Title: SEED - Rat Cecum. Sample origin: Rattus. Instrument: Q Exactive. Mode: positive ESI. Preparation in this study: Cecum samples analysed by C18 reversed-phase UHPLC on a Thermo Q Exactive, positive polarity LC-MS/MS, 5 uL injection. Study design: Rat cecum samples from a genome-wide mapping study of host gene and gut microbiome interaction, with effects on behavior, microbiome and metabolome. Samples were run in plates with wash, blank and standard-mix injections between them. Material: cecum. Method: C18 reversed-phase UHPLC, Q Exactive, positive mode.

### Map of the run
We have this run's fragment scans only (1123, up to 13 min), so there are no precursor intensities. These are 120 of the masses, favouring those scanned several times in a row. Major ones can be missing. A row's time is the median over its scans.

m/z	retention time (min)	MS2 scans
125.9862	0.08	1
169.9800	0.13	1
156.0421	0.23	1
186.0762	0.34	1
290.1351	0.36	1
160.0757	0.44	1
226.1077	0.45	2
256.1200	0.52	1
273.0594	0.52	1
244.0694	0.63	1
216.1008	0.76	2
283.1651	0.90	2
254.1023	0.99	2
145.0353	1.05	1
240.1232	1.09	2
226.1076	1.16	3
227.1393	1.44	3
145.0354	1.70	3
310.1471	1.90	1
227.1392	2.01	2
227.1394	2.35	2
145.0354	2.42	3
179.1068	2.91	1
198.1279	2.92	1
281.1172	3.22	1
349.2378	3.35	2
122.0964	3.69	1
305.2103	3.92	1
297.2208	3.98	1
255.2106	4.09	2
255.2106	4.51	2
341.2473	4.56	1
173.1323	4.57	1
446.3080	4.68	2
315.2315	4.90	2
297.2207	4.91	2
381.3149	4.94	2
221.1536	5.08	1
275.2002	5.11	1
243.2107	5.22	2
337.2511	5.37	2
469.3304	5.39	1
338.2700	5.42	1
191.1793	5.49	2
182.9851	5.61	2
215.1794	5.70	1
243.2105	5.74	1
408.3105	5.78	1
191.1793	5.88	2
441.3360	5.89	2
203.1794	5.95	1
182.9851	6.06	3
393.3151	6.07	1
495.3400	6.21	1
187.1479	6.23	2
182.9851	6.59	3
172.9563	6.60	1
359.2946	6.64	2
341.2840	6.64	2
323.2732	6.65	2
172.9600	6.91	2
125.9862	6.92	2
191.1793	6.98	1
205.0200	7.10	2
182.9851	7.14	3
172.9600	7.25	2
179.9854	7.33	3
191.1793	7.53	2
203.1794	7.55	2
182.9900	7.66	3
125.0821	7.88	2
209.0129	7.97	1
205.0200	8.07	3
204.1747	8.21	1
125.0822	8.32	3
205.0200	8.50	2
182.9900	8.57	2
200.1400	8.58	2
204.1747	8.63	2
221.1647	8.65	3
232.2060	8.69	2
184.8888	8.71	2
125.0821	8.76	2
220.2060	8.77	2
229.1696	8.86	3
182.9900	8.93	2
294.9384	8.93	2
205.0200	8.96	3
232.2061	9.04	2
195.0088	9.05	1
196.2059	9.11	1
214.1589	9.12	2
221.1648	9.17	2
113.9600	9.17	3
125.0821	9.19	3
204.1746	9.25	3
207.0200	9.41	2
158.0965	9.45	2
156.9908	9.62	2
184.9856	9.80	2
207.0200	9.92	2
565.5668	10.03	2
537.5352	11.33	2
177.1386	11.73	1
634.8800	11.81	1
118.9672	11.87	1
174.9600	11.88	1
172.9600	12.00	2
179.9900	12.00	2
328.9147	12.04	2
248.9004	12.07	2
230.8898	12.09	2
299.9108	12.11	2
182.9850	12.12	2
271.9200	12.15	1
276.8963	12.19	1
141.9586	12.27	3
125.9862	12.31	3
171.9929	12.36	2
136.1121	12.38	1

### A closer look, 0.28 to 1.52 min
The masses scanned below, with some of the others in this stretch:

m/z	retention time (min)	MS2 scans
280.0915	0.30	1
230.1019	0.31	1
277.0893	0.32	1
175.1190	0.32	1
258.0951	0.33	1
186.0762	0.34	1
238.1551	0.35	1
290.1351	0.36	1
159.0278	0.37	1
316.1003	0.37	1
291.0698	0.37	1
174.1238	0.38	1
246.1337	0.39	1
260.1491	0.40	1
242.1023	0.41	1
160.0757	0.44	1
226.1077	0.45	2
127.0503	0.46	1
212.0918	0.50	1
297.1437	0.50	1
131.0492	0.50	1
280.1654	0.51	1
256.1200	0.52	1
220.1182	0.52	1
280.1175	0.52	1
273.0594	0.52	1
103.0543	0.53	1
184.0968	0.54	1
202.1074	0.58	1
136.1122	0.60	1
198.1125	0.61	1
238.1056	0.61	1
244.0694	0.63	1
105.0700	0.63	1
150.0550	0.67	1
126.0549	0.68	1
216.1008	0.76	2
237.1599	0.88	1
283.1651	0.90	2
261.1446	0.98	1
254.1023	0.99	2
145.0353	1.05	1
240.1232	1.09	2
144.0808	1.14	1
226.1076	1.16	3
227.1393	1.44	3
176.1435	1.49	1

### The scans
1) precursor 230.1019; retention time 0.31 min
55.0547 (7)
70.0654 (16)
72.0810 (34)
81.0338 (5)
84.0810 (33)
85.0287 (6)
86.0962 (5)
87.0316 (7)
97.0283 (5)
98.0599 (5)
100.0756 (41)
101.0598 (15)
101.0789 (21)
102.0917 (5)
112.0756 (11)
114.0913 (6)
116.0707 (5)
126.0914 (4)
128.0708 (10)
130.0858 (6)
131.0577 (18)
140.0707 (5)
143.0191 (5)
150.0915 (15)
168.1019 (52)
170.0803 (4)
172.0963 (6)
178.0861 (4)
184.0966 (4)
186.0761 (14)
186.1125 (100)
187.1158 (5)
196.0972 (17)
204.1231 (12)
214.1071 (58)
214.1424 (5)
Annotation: Composition C10H16NO5+; not identified further.
Peak formulas, by exact mass:
- m/z 186.1125 C9H16NO3+
- m/z 186.0761 C8H12NO4+
- m/z 172.0963 C8H14NO3+
- m/z 168.1019 C9H14NO2+
- m/z 150.0915 C9H12NO+
- m/z 140.0707 C7H10NO2+
- m/z 130.0858 C6H12NO2+
- m/z 128.0708 C6H10NO2+
- m/z 116.0707 C5H10NO2+
- m/z 114.0913 C6H12NO+
- m/z 112.0756 C6H10NO+
- m/z 102.0917 C5H12NO+
- m/z 101.0598 C5H9O2+
- m/z 100.0756 C5H10NO+
- m/z 98.0599 C5H8NO+
- m/z 97.0283 C5H5O2+
- m/z 86.0962 C5H12N+
- m/z 85.0287 C4H5O2+
- m/z 84.0810 C5H10N+
- m/z 81.0338 C5H5O+
- m/z 72.0810 C4H10N+
- m/z 70.0654 C4H8N+
- m/z 55.0547 C4H7+

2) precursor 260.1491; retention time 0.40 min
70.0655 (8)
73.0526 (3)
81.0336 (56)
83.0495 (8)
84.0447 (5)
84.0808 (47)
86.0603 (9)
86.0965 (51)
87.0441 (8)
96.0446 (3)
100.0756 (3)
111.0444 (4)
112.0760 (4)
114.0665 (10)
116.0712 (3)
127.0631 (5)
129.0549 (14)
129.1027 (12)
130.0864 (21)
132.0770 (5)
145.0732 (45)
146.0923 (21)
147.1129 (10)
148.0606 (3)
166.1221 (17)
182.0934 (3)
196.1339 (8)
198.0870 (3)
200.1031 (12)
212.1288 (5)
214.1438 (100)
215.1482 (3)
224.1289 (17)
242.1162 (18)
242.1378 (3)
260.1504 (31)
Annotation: Tentative composition C12H22NO5+.
Peak formulas, by exact mass:
- m/z 260.1504 C12H22NO5+ precursor
- m/z 224.1289 C12H18NO3+
- m/z 214.1438 C11H20NO3+
- m/z 212.1288 C11H18NO3+
- m/z 196.1339 C11H18NO2+
- m/z 166.1221 C10H16NO+
- m/z 130.0864 C6H12NO2+
- m/z 129.0549 C6H9O3+
- m/z 111.0444 C6H7O2+
- m/z 87.0441 C4H7O2+
- m/z 86.0965 C5H12N+
- m/z 86.0603 C4H8NO+
- m/z 84.0808 C5H10N+
- m/z 84.0447 C4H6NO+
- m/z 83.0495 C5H7O+
- m/z 81.0336 C5H5O+
- m/z 70.0655 C4H8N+

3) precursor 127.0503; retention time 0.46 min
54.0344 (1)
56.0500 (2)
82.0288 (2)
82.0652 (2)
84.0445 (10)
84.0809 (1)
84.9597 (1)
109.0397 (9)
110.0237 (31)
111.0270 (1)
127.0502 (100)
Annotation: [M+H]+ of Thymine (C5H6N2O2); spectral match. Cc1cnc(O)nc1O. (Organoheterocyclic compounds / Diazines).
Peak formulas, by exact mass:
- m/z 127.0502 C5H7N2O2+ precursor
- m/z 110.0237 C5H4NO2+
- m/z 109.0397 C5H5N2O+
- m/z 84.0445 C4H6NO+
- m/z 82.0288 C4H4NO+
- m/z 56.0500 C3H6N+
- m/z 54.0344 C3H4N+

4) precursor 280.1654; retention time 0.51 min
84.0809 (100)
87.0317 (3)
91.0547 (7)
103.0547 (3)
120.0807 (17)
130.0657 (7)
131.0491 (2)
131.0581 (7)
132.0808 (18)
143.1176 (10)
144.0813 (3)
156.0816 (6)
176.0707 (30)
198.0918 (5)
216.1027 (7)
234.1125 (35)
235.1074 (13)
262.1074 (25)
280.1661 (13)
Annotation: Composition C14H22N3O3+; not identified further.
Peak formulas, by exact mass:
- m/z 280.1661 C14H22N3O3+ precursor
- m/z 235.1074 C12H15N2O3+
- m/z 234.1125 C13H16NO3+
- m/z 216.1027 C13H14NO2+
- m/z 198.0918 C13H12NO+
- m/z 176.0707 C10H10NO2+
- m/z 156.0816 C11H10N+
- m/z 143.1176 C7H15N2O+
- m/z 132.0808 C9H10N+
- m/z 130.0657 C9H8N+
- m/z 120.0807 C8H10N+
- m/z 91.0547 C7H7+
- m/z 84.0809 C5H10N+

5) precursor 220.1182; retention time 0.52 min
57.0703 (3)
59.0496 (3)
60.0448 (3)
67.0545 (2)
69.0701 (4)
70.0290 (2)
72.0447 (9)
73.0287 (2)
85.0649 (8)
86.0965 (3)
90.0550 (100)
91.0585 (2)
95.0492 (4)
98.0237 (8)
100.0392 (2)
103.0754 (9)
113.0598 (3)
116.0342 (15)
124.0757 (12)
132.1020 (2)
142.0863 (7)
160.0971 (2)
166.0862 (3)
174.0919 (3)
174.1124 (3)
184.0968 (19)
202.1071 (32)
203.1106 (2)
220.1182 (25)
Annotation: Neutral formula C9H17NO5 ([M+H]+); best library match pantothenic acid, SMILES CC(C)(CO)C(O)C(=O)NCCC(=O)O. Isomers are not excluded. Class: Organic oxygen compounds / Organooxygen compounds.
Peak formulas, by exact mass:
- m/z 220.1182 C9H18NO5+ precursor
- m/z 202.1071 C9H16NO4+
- m/z 184.0968 C9H14NO3+
- m/z 174.1124 C8H16NO3+
- m/z 166.0862 C9H12NO2+
- m/z 160.0971 C7H14NO3+ (piece *CNC(=O)C(O)C(C)(C)CO)
- m/z 142.0863 C7H12NO2+
- m/z 124.0757 C7H10NO+
- m/z 116.0342 C4H6NO3+ (piece *C(=O)NCCC(=O)O)
- m/z 113.0598 C6H9O2+
- m/z 103.0754 C5H11O2+ (piece *C(O)C(C)(C)CO)
- m/z 100.0392 C4H6NO2+
- m/z 98.0237 C4H4NO2+
- m/z 95.0492 C6H7O+
- m/z 90.0550 C3H8NO2+
- m/z 86.0965 C5H12N+
- m/z 85.0649 C5H9O+
- m/z 73.0287 C3H5O2+
- m/z 72.0447 C3H6NO+
- m/z 70.0290 C3H4NO+
- m/z 69.0701 C5H9+
- m/z 67.0545 C5H7+
- m/z 59.0496 C3H7O+
- m/z 57.0703 C4H9+

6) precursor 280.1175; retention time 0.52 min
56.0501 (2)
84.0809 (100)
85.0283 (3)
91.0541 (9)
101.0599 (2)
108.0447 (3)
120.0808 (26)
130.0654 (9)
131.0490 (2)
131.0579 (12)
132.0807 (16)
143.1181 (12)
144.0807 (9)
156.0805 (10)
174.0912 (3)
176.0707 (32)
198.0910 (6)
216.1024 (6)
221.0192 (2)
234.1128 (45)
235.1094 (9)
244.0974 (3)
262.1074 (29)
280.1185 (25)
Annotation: Composition C14H18NO5+; not identified further.
Peak formulas, by exact mass:
- m/z 280.1185 C14H18NO5+ precursor
- m/z 262.1074 C14H16NO4+
- m/z 234.1128 C13H16NO3+
- m/z 216.1024 C13H14NO2+
- m/z 198.0910 C13H12NO+
- m/z 176.0707 C10H10NO2+
- m/z 156.0805 C11H10N+
- m/z 144.0807 C10H10N+
- m/z 132.0807 C9H10N+
- m/z 130.0654 C9H8N+
- m/z 120.0808 C8H10N+
- m/z 91.0541 C7H7+
- m/z 84.0809 C5H10N+

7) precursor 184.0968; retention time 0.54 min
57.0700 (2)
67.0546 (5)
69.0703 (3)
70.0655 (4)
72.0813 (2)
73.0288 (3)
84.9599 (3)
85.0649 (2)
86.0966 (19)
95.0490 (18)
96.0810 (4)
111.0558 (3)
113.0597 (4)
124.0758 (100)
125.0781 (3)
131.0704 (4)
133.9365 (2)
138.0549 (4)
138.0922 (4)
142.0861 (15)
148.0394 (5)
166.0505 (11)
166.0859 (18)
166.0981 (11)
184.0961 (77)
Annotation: Comes out with scan 5, and the two masses fit one molecule, C9H17NO5, as [M+H]+ there and [M+H-2H2O]+ here. The ion is then C9H14NO3+.
Peak formulas, by exact mass:
- m/z 184.0961 C9H14NO3+ precursor
- m/z 166.0859 C9H12NO2+
- m/z 142.0861 C7H12NO2+
- m/z 138.0922 C8H12NO+
- m/z 131.0704 C6H11O3+
- m/z 124.0758 C7H10NO+
- m/z 113.0597 C6H9O2+
- m/z 96.0810 C6H10N+
- m/z 95.0490 C6H7O+
- m/z 86.0966 C5H12N+
- m/z 70.0655 C4H8N+
- m/z 67.0546 C5H7+

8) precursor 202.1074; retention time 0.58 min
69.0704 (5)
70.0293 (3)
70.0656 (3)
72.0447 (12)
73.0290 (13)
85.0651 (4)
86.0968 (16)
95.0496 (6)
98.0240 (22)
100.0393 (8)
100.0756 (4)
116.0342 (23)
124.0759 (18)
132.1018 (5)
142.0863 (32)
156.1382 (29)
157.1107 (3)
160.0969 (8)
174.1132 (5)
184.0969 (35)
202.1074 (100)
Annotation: Appears at about the same time as scan 5, and together they fit one molecule, C9H17NO5, as [M+H]+ there and [M+H-H2O]+ here. [M+H-H2O]+ of C9H17NO5, probably pantothenic acid, CC(C)(CO)C(O)C(=O)NCCC(=O)O. Class: Organooxygen compounds.
Possible structures for C9H17NO5 [M+H-H2O]+ (probability):
- pantothenic acid, CC(C)(CO)C(O)C(=O)NCCC(=O)O 0.83
- none of these 0.17
Peak formulas, by exact mass:
- m/z 202.1074 C9H16NO4+ precursor
- m/z 184.0969 C9H14NO3+
- m/z 174.1132 C8H16NO3+
- m/z 160.0969 C7H14NO3+
- m/z 142.0863 C7H12NO2+
- m/z 132.1018 C6H14NO2+
- m/z 124.0759 C7H10NO+
- m/z 116.0342 C4H6NO3+ (piece *C(=O)NCCC(=O)O)
- m/z 100.0756 C5H10NO+
- m/z 100.0393 C4H6NO2+
- m/z 98.0240 C4H4NO2+
- m/z 95.0496 C6H7O+
- m/z 86.0968 C5H12N+
- m/z 85.0651 C5H9O+
- m/z 73.0290 C3H5O2+
- m/z 72.0447 C3H6NO+
- m/z 70.0656 C4H8N+
- m/z 70.0293 C3H4NO+
- m/z 69.0704 C5H9+

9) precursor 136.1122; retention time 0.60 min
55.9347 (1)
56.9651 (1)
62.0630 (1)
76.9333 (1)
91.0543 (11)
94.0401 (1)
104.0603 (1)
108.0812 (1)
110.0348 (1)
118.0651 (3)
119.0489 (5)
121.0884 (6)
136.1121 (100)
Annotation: Composition C9H14N+; not identified further.
Peak formulas, by exact mass:
- m/z 136.1121 C9H14N+ precursor
- m/z 121.0884 C8H11N+•
- m/z 108.0812 C7H10N+
- m/z 91.0543 C7H7+

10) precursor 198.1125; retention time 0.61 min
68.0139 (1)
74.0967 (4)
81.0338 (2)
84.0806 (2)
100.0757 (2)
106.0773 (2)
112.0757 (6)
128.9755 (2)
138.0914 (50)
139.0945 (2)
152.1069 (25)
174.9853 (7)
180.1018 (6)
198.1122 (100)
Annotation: Composition C10H16NO3+; not identified further.
Peak formulas, by exact mass:
- m/z 198.1122 C10H16NO3+ precursor
- m/z 180.1018 C10H14NO2+
- m/z 152.1069 C9H14NO+
- m/z 138.0914 C8H12NO+
- m/z 112.0757 C6H10NO+
- m/z 100.0757 C5H10NO+
- m/z 81.0338 C5H5O+
- m/z 74.0967 C4H12N+

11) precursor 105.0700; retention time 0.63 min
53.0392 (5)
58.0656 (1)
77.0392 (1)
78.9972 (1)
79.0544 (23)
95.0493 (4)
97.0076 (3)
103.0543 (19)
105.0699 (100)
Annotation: Composition C8H9+; not identified further.
Peak formulas, by exact mass:
- m/z 105.0699 C8H9+ precursor
- m/z 79.0544 C6H7+
- m/z 53.0392 C4H5+

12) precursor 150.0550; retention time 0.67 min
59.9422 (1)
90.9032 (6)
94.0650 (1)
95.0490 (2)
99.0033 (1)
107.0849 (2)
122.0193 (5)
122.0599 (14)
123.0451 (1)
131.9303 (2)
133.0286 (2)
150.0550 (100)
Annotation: Composition C8H8NO2+; not identified further.
Peak formulas, by exact mass:
- m/z 150.0550 C8H8NO2+ precursor
- m/z 133.0286 C8H5O2+
- m/z 122.0599 C7H8NO+
- m/z 95.0490 C6H7O+
- m/z 94.0650 C6H8N+

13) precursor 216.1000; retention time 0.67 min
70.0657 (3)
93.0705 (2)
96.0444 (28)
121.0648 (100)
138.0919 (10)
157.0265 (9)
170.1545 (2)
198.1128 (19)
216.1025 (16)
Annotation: Composition C11H15NNaO2+; not identified further. Another ion of the same compound would help confirm this.
Peak formulas, by exact mass:
- m/z 157.0265 C8H6NaO2+
- m/z 138.0919 C8H12NO+
- m/z 121.0648 C8H9O+
- m/z 96.0444 C5H6NO+

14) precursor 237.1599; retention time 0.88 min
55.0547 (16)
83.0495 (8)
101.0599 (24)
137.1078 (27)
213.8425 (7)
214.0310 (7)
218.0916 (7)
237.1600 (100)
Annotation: Composition C13H21N2O2+; not identified further.
Peak formulas, by exact mass:
- m/z 237.1600 C13H21N2O2+ precursor
- m/z 137.1078 C8H13N2+
- m/z 101.0599 C5H9O2+
- m/z 83.0495 C5H7O+
- m/z 55.0547 C4H7+

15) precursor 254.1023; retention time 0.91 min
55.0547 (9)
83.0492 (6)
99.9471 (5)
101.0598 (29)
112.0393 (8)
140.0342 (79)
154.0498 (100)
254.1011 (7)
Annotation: Composition C12H16NO5+; not identified further. Class: Pyridines and derivatives.
Peak formulas, by exact mass:
- m/z 254.1011 C12H16NO5+ precursor
- m/z 154.0498 C7H8NO3+
- m/z 140.0342 C6H6NO3+
- m/z 112.0393 C5H6NO2+
- m/z 101.0598 C5H9O2+
- m/z 83.0492 C5H7O+
- m/z 55.0547 C4H7+

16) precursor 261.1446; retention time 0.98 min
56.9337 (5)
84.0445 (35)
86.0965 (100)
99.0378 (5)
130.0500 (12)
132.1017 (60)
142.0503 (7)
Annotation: Putatively gamma-Glutamylleucine (C11H20N2O5, [M+H]+): CC(C)CC(N=C(O)CCC(N)C(=O)O)C(=O)O Regioisomers cannot be ruled out by MS2. Class: Organic acids and derivatives / Carboxylic acids and derivatives.
Peak formulas, by exact mass:
- m/z 142.0503 C6H8NO3+
- m/z 132.1017 C6H14NO2+
- m/z 130.0500 C5H8NO3+
- m/z 86.0965 C5H12N+
- m/z 84.0445 C4H6NO+

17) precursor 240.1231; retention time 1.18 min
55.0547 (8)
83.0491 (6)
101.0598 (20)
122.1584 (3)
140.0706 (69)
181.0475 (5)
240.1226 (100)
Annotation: Composition C12H18NO4+; not identified further.
Possible structures for C12H17NO4 [M+H]+ (probability):
- CCc1c(O)c(=O)ccn1CCCCC(=O)O (in silico) 0.17
- none of these 0.83
Peak formulas, by exact mass:
- m/z 240.1226 C12H18NO4+ precursor
- m/z 140.0706 C7H10NO2+
- m/z 101.0598 C5H9O2+
- m/z 83.0491 C5H7O+
- m/z 55.0547 C4H7+

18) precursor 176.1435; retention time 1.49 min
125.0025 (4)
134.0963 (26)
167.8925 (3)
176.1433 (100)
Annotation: Composition C12H18N+; not identified further.
Peak formulas, by exact mass:
- m/z 176.1433 C12H18N+ precursor
- m/z 134.0963 C9H12N+

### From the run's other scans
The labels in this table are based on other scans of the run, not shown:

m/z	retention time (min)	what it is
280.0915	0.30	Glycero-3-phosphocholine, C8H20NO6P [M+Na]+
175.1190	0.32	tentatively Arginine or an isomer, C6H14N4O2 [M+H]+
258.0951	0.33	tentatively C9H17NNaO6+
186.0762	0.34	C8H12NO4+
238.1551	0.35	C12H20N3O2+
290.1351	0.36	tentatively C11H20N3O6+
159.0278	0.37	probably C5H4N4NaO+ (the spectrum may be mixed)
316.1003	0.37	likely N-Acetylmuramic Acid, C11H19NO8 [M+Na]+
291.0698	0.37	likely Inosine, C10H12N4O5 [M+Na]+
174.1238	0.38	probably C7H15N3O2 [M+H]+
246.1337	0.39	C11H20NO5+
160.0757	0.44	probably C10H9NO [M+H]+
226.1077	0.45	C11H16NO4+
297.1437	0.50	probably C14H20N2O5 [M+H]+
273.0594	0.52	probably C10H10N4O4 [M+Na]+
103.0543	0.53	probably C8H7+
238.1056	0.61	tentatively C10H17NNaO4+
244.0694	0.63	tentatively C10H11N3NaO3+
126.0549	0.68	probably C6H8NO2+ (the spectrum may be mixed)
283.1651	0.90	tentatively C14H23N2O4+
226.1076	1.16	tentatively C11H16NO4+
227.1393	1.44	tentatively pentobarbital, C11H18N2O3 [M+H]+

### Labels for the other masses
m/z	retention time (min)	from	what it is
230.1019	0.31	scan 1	C10H16NO5+
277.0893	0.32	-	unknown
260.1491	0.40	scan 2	tentatively C12H22NO5+
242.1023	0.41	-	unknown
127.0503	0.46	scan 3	putatively Thymine, C5H6N2O2 [M+H]+
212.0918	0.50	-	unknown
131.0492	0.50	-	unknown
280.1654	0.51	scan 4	C14H22N3O3+
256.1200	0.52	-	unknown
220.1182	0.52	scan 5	putatively pantothenic acid, C9H17NO5 [M+H]+
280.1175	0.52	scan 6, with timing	probably [M+H-NH3]+ of the molecule that gives 297.1437 (C14H20N2O5)
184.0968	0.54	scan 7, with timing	probably [M+H-2H2O]+ of the molecule that gives 220.1182 (putatively pantothenic acid)
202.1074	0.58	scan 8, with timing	probably [M+H-H2O]+ of the molecule that gives 220.1182 (putatively pantothenic acid)
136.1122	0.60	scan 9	C9H14N+
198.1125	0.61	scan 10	C10H16NO3+
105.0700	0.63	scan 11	C8H9+
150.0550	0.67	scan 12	C8H8NO2+
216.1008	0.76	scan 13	probably C11H15NNaO2+
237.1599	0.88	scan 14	C13H21N2O2+
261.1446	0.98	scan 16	putatively gamma-Glutamylleucine or an isomer, C11H20N2O5 [M+H]+
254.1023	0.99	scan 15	C12H16NO5+
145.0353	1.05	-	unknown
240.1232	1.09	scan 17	C12H18NO4+
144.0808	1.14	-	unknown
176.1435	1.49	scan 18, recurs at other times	C12H18N+ (perhaps background, or a peak's tail)

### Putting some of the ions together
- At 0.50 min, 2 masses probably come from one molecule, C14H20N2O5: 297.1437 [M+H]+ and 280.1175 [M+H-NH3]+.
- At 0.52 min, 3 masses probably come from one molecule, putatively pantothenic acid (C9H17NO5): 220.1182 [M+H]+, 202.1074 [M+H-H2O]+ and 184.0968 [M+H-2H2O]+.